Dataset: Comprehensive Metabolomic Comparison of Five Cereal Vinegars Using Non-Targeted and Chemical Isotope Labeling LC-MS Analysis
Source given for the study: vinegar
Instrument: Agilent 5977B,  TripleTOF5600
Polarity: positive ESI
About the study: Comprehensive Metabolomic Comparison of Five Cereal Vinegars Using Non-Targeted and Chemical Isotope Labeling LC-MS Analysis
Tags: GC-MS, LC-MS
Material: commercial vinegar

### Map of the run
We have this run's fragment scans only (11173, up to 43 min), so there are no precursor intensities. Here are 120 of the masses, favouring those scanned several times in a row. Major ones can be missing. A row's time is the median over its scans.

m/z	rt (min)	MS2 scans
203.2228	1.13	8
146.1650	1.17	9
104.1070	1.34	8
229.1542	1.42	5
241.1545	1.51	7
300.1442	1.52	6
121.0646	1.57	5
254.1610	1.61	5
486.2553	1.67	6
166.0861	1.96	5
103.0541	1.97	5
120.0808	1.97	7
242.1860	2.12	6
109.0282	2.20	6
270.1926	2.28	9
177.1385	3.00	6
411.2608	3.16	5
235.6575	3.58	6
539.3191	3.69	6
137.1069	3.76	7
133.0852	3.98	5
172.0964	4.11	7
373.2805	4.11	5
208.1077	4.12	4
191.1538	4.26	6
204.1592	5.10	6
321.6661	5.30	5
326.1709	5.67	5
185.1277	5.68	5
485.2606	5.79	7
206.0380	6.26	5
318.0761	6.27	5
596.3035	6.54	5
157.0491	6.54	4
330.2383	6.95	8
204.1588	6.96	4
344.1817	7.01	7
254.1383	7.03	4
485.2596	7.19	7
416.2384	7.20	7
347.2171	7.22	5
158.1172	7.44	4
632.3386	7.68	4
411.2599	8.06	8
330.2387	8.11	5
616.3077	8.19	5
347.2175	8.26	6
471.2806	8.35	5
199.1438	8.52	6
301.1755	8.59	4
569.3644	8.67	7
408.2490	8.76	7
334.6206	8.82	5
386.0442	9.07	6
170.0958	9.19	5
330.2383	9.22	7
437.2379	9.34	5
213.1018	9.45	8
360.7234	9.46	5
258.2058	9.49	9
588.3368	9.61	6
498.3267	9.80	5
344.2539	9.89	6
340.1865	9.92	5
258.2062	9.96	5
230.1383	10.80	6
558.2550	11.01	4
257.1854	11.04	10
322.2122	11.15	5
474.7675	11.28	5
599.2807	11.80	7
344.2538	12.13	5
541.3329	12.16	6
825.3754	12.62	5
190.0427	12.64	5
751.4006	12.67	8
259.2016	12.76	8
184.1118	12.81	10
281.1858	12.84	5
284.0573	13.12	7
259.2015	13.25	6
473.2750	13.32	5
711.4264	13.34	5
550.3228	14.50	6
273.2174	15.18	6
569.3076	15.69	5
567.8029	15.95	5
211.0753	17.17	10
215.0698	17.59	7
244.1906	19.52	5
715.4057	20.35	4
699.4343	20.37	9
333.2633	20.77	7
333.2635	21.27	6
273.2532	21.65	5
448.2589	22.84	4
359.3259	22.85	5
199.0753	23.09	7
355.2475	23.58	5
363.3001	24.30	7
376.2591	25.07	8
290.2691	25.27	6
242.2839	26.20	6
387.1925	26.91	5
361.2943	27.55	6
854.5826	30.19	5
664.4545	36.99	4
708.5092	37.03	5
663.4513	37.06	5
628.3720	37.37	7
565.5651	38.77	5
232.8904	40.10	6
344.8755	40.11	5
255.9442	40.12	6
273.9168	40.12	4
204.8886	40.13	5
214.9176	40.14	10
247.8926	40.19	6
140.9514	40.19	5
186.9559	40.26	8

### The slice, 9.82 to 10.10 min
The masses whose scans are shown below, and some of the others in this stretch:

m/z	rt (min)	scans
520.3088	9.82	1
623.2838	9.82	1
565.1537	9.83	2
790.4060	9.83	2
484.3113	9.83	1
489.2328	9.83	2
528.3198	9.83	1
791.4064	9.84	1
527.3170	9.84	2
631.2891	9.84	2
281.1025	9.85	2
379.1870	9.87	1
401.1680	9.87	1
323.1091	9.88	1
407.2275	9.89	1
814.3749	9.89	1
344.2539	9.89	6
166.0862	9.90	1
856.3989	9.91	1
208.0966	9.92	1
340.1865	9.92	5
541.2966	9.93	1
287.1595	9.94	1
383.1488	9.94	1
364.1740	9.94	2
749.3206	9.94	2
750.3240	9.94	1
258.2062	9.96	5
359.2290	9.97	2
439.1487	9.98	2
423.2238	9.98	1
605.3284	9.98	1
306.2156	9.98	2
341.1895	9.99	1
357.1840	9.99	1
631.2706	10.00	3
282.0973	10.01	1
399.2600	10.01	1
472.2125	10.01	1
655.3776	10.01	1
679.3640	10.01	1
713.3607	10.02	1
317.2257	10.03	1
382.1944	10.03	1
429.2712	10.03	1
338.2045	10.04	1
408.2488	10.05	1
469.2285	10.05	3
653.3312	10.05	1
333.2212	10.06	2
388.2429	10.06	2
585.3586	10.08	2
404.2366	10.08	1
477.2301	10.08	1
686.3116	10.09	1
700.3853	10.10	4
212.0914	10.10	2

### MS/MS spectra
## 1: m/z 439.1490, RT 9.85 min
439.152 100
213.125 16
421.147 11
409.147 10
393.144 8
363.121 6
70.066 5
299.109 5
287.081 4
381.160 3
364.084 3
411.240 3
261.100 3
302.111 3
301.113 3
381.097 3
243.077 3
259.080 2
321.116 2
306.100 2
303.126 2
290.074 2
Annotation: Precursor loses CH2O2 to 393.144. Small ions: 70.066 C4H8N+. No confident formula. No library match.

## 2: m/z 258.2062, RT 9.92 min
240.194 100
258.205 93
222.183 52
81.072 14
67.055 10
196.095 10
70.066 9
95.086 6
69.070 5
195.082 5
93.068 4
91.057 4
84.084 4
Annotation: Ion formula probably C14H28NO3+. A better scan would help confirm this.

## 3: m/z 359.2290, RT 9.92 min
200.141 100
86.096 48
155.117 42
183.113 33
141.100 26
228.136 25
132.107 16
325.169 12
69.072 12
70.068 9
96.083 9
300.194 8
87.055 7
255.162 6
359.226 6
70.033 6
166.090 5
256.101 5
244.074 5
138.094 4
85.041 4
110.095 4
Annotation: Tentatively Asn-Ile-Leu, CCC(C)C(NC(=O)C(N)CC(N)=O)C(=O)NC(CC(C)C)C(=O)O or a related isomer (C16H30N4O5, [M+H]+). Confidence 0.51. Likely class: Polypeptides.
Peak assignments: 85.041 = C3H5N2O+; 86.096 = C5H12N+; 87.055 = C3H7N2O+; 155.117 = C8H15N2O+; 183.113 = C9H15N2O2+; 255.162 = C15H19N4+; 359.226 = C16H31N4O5+ (precursor)

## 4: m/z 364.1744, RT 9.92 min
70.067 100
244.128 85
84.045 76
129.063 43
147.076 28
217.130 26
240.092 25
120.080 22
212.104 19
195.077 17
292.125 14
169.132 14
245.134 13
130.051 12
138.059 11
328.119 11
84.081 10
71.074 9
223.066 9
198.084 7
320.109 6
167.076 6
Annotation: Small ions: 147.076 C5H11N2O3+, 120.080 C8H10N+, 84.081 C5H10N+, 84.045 C4H6NO+. No confident formula. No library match.

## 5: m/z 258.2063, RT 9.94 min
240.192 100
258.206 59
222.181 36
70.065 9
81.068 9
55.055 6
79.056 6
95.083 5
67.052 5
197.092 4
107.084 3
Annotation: Ion formula probably C14H28NO3+. A better scan would help confirm this.

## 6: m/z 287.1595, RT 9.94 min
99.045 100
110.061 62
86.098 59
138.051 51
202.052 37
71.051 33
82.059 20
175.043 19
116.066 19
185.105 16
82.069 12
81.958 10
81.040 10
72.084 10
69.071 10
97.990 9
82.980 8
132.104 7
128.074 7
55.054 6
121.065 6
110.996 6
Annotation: Ion formula probably C13H23N2O5+. Confidence 0.69.
Possible structures for C13H22N2O5 [M+H]+ (probability): CC(C)CC(NC(=O)CNC(=O)C1CCOC1)C(=O)O, p=0.10; CC(CN)CCC(=O)N1CCC(C(=O)O)C(C(=O)O)C1, p=0.06; CCC(C)C(N)C1=NC(C(=O)CC(CO)C(=O)O)CO1, p=0.03; not listed, p=0.81
Peak assignments: 55.054 = C4H7+; 69.071 = C5H9+; 86.098 = C5H12N+; 99.045 = C5H7O2+; 110.061 = C6H8NO+; 121.065 = C8H9O+

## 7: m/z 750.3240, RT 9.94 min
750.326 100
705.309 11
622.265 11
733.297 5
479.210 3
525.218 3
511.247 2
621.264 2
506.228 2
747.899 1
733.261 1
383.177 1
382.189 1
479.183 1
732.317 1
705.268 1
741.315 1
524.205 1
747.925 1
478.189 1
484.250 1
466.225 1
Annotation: Precursor loses NH3 to 733.297, H2O to 732.317, CH3NO to 705.309, C2H7N to 705.268. Ranked ion formulas (unconfirmed): C44H48NO10+, score 0.46. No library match.

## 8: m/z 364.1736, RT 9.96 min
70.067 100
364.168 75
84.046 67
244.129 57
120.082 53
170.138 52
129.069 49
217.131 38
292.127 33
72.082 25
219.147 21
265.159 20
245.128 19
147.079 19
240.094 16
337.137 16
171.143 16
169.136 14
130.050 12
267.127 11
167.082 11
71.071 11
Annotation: Small ions: 130.050 C5H8NO3+, 120.082 C8H10N+. No confident formula. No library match.

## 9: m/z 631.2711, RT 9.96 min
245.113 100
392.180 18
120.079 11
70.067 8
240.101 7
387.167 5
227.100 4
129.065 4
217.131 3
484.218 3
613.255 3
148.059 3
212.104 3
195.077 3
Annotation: C29H39N6O10+; most likely C29H38N6O10 as [M+H]+. No structure assigned. Confidence 0.99. Likely class: Polypeptides.
Possible structures for C29H38N6O10 [M+H]+ (probability): NC(=O)CCC(NC(=O)C1CCC(=O)N1)C(=O)NC(Cc1ccccc1)C(=O)N1CCCC1C(=O)NC(CCC(=O)O)C(=O)O (in silico), p=0.21; not listed, p=0.79
Peak assignments: 240.101 = C15H14NO2+; 245.113 = C10H17N2O5+

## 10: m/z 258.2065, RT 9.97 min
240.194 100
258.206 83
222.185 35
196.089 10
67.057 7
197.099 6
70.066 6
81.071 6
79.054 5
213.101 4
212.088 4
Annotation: Ion formula probably C14H28NO3+. A better scan would help confirm this.

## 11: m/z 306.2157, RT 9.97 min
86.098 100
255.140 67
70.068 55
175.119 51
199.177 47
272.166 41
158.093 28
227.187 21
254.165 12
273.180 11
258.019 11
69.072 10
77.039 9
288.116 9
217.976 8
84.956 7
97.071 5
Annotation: Small ions: 86.098 C5H12N+, 77.039 C6H5+. No confident formula. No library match.

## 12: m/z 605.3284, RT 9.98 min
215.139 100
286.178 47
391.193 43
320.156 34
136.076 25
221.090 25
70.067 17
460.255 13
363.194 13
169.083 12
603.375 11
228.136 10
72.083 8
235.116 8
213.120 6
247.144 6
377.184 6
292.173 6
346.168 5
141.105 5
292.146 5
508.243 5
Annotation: Ion formula probably C29H45N6O8+. Confidence 0.81.
Peak assignments: 136.076 = C8H10NO+; 213.120 = C5H17N4O5+; 215.139 = C10H19N2O3+; 235.116 = C6H15N6O4+; 247.144 = C14H19N2O2+; 292.146 = C18H18N3O+; 320.156 = C11H22N5O6+; 346.168 = C19H24NO5+; 377.184 = C18H25N4O5+; 391.193 = C14H27N6O7+; 460.255 = C23H34N5O5+

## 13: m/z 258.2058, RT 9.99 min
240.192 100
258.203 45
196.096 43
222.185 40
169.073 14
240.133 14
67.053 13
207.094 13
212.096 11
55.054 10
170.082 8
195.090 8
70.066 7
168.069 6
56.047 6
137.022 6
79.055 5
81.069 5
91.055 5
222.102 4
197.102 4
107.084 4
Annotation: C14H28NO3+; most likely C14H27NO3 as [M+H]+. No structure assigned.

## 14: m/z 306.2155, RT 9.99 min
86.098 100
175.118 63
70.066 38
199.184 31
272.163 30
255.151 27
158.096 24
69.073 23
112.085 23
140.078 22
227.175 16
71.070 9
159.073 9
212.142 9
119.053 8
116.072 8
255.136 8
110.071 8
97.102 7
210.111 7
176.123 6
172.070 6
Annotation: Small ions: 116.072 C5H10NO2+, 97.102 C7H13+, 70.066 C4H8N+. No confident formula. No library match.

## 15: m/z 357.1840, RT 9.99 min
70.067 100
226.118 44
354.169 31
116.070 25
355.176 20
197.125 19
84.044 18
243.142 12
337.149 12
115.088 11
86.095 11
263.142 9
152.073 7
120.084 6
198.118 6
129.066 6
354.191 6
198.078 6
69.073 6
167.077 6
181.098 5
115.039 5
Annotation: Small ions: 116.070 C5H10NO2+, 115.088 C5H11N2O+, 115.039 C5H7O3+, 84.044 C4H6NO+. No confident formula. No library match.

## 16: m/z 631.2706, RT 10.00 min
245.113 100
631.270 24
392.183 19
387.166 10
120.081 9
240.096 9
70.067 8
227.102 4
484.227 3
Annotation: C29H39N6O10+; most likely C29H38N6O10 as [M+H]+. No structure assigned. Confidence 0.99. Likely class: Polypeptides.
Possible structures for C29H38N6O10 [M+H]+ (probability): NC(=O)CCC(NC(=O)C1CCC(=O)N1)C(=O)NC(Cc1ccccc1)C(=O)N1CCCC1C(=O)NC(CCC(=O)O)C(=O)O (in silico), p=0.21; not listed, p=0.79
Peak assignments: 120.081 = C8H10N+; 227.102 = C10H15N2O4+; 245.113 = C10H17N2O5+; 392.183 = C19H26N3O6+; 631.270 = C29H39N6O10+ (precursor)

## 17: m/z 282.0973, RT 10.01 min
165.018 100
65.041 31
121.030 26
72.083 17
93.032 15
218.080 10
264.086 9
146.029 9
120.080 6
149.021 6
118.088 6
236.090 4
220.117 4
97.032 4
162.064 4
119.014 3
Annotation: Ion formula probably C13H16NO6+. This spectrum alone may not be enough to confirm it. Confidence 0.64.
Peak assignments: 120.080 = C8H10N+; 121.030 = C7H5O2+; 165.018 = C8H5O4+; 218.080 = C12H12NO3+ loss of CH2O2 + H2O; 264.086 = C13H14NO5+ loss of H2O

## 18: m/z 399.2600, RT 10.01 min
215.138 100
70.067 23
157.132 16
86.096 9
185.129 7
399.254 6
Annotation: C19H35N4O5+; most likely C19H34N4O5 as [M+H]+. No structure assigned. Confidence 0.99. Likely class: Polypeptides.
Possible structures for C19H34N4O5 [M+H]+ (probability): CCC(C)C(NC(=O)C(C)N)C(=O)N1CCCC1C(=O)NC(C(=O)O)C(C)C (in silico), p=0.07; CC(C)CC(NC(=O)C(C)N)C(=O)N1CCCC1C(=O)NC(C(=O)O)C(C)C (in silico), p=0.04; CC(C)CC(N)C(=O)NC(C)C(=O)N1CCCC1C(=O)NC(C(=O)O)C(C)C (in silico), p=0.04; CCC(C)C(N)C(=O)NC(C)C(=O)N1CCCC1C(=O)NC(C(=O)O)C(C)C (in silico), p=0.03; not listed, p=0.82
Peak assignments: 86.096 = C5H12N+; 185.129 = C9H17N2O2+; 215.138 = C10H19N2O3+

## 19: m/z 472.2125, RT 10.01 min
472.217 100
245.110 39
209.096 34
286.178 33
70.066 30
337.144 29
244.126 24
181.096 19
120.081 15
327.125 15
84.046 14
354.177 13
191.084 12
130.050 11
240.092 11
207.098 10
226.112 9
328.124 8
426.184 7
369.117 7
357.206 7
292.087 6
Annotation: Small ions: 130.050 C5H8NO3+, 120.081 C8H10N+, 70.066 C4H8N+. No confident formula. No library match.

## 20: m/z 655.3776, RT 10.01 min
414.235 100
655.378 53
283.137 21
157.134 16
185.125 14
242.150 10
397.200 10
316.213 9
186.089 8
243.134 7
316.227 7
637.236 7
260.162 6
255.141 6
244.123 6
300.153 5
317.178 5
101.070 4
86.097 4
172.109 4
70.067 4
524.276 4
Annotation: C29H51N8O9+; most likely C29H50N8O9 as [M+H]+. No structure assigned. Confidence 0.79.
Peak assignments: 157.134 = C8H17N2O+; 242.150 = C11H20N3O3+; 255.141 = C6H19N6O5+; 300.153 = C8H22N5O7+; 397.200 = C19H29N2O7+; 414.235 = C18H32N5O6+; 655.378 = C29H51N8O9+ (precursor)

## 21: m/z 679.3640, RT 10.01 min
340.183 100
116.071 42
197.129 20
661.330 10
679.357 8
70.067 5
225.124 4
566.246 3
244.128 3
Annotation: The ion is C32H51N6O10+. Confidence 0.97.
Peak assignments: 116.071 = C5H10NO2+; 197.129 = C10H17N2O2+; 661.330 = C32H47N5O10+•

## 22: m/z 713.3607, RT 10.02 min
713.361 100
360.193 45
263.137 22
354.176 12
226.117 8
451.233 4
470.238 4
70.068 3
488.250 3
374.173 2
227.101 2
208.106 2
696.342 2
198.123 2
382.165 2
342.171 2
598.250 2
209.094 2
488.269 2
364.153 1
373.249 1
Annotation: C34H49N8O9+; most likely C34H48N8O9 as [M+H]+. No structure assigned. Confidence 0.96. Likely class: Polypeptides.
Peak assignments: 198.123 = C9H16N3O2+; 713.361 = C34H49N8O9+ (precursor)

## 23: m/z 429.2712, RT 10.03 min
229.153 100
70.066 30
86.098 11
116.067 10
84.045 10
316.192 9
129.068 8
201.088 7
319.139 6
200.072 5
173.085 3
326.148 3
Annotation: Ion formula probably C20H37N4O6+. This ion alone may not settle the call.

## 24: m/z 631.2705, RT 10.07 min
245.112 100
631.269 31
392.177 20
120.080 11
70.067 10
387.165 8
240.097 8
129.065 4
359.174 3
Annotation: C29H39N6O10+; most likely C29H38N6O10 as [M+H]+. No structure assigned. Confidence 0.99. Likely class: Polypeptides.
Possible structures for C29H38N6O10 [M+H]+ (probability): NC(=O)CCC(NC(=O)C1CCC(=O)N1)C(=O)NC(Cc1ccccc1)C(=O)N1CCCC1C(=O)NC(CCC(=O)O)C(=O)O (in silico), p=0.21; not listed, p=0.79
Peak assignments: 120.080 = C8H10N+; 240.097 = C10H14N3O4+; 631.269 = C29H39N6O10+ (precursor)

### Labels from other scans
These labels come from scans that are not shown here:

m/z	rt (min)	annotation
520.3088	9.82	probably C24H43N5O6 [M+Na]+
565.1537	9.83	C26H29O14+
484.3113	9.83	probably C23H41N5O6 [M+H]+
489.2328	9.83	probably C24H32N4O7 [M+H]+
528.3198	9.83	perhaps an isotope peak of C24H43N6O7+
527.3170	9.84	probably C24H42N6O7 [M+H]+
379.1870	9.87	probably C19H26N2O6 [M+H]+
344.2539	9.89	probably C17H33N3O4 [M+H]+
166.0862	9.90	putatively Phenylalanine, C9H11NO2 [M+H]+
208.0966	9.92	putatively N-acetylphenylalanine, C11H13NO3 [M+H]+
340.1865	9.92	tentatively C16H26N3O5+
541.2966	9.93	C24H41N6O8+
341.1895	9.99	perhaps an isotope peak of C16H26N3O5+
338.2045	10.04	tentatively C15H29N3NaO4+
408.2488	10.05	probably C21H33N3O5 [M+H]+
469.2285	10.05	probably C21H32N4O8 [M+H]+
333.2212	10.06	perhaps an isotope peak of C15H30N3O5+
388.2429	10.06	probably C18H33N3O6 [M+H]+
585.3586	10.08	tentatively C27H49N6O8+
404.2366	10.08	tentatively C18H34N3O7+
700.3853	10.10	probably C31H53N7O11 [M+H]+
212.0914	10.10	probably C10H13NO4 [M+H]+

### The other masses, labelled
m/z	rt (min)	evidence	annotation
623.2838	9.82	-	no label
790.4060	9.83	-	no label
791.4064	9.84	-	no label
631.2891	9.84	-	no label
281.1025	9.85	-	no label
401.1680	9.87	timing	probably [M+Na]+ of the molecule that gives 379.1870 (C19H26N2O6)
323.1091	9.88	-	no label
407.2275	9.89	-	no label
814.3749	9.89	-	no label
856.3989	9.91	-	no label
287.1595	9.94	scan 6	tentatively C13H23N2O5+
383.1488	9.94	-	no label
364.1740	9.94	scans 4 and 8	no label
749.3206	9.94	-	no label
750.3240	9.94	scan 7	no label
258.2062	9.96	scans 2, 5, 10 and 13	probably C14H27NO3 [M+H]+
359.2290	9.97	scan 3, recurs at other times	tentatively Asn-Ile-Leu or an isomer, C16H30N4O5 [M+H]+ (perhaps background, or a peak's tail)
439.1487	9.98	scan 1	no label
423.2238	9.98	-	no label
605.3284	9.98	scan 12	tentatively C29H45N6O8+
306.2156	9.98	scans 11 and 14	no label
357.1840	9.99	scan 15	no label
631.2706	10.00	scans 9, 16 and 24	probably C29H38N6O10 [M+H]+
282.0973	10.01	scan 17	tentatively C13H16NO6+
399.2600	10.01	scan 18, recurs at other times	probably C19H34N4O5 [M+H]+ (perhaps background, or a peak's tail)
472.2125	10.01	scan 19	no label
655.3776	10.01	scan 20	probably C29H50N8O9 [M+H]+
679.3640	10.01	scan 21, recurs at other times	C32H51N6O10+ (perhaps background, or a peak's tail)
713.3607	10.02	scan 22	probably C34H48N8O9 [M+H]+
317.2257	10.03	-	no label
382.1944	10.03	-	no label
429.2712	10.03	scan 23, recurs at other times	tentatively C20H37N4O6+ (perhaps background, or a peak's tail)
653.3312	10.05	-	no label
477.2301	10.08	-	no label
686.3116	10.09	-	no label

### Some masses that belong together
- At 9.87 min, 2 masses probably come from one molecule, C19H26N2O6: 379.1870 [M+H]+ and 401.1680 [M+Na]+.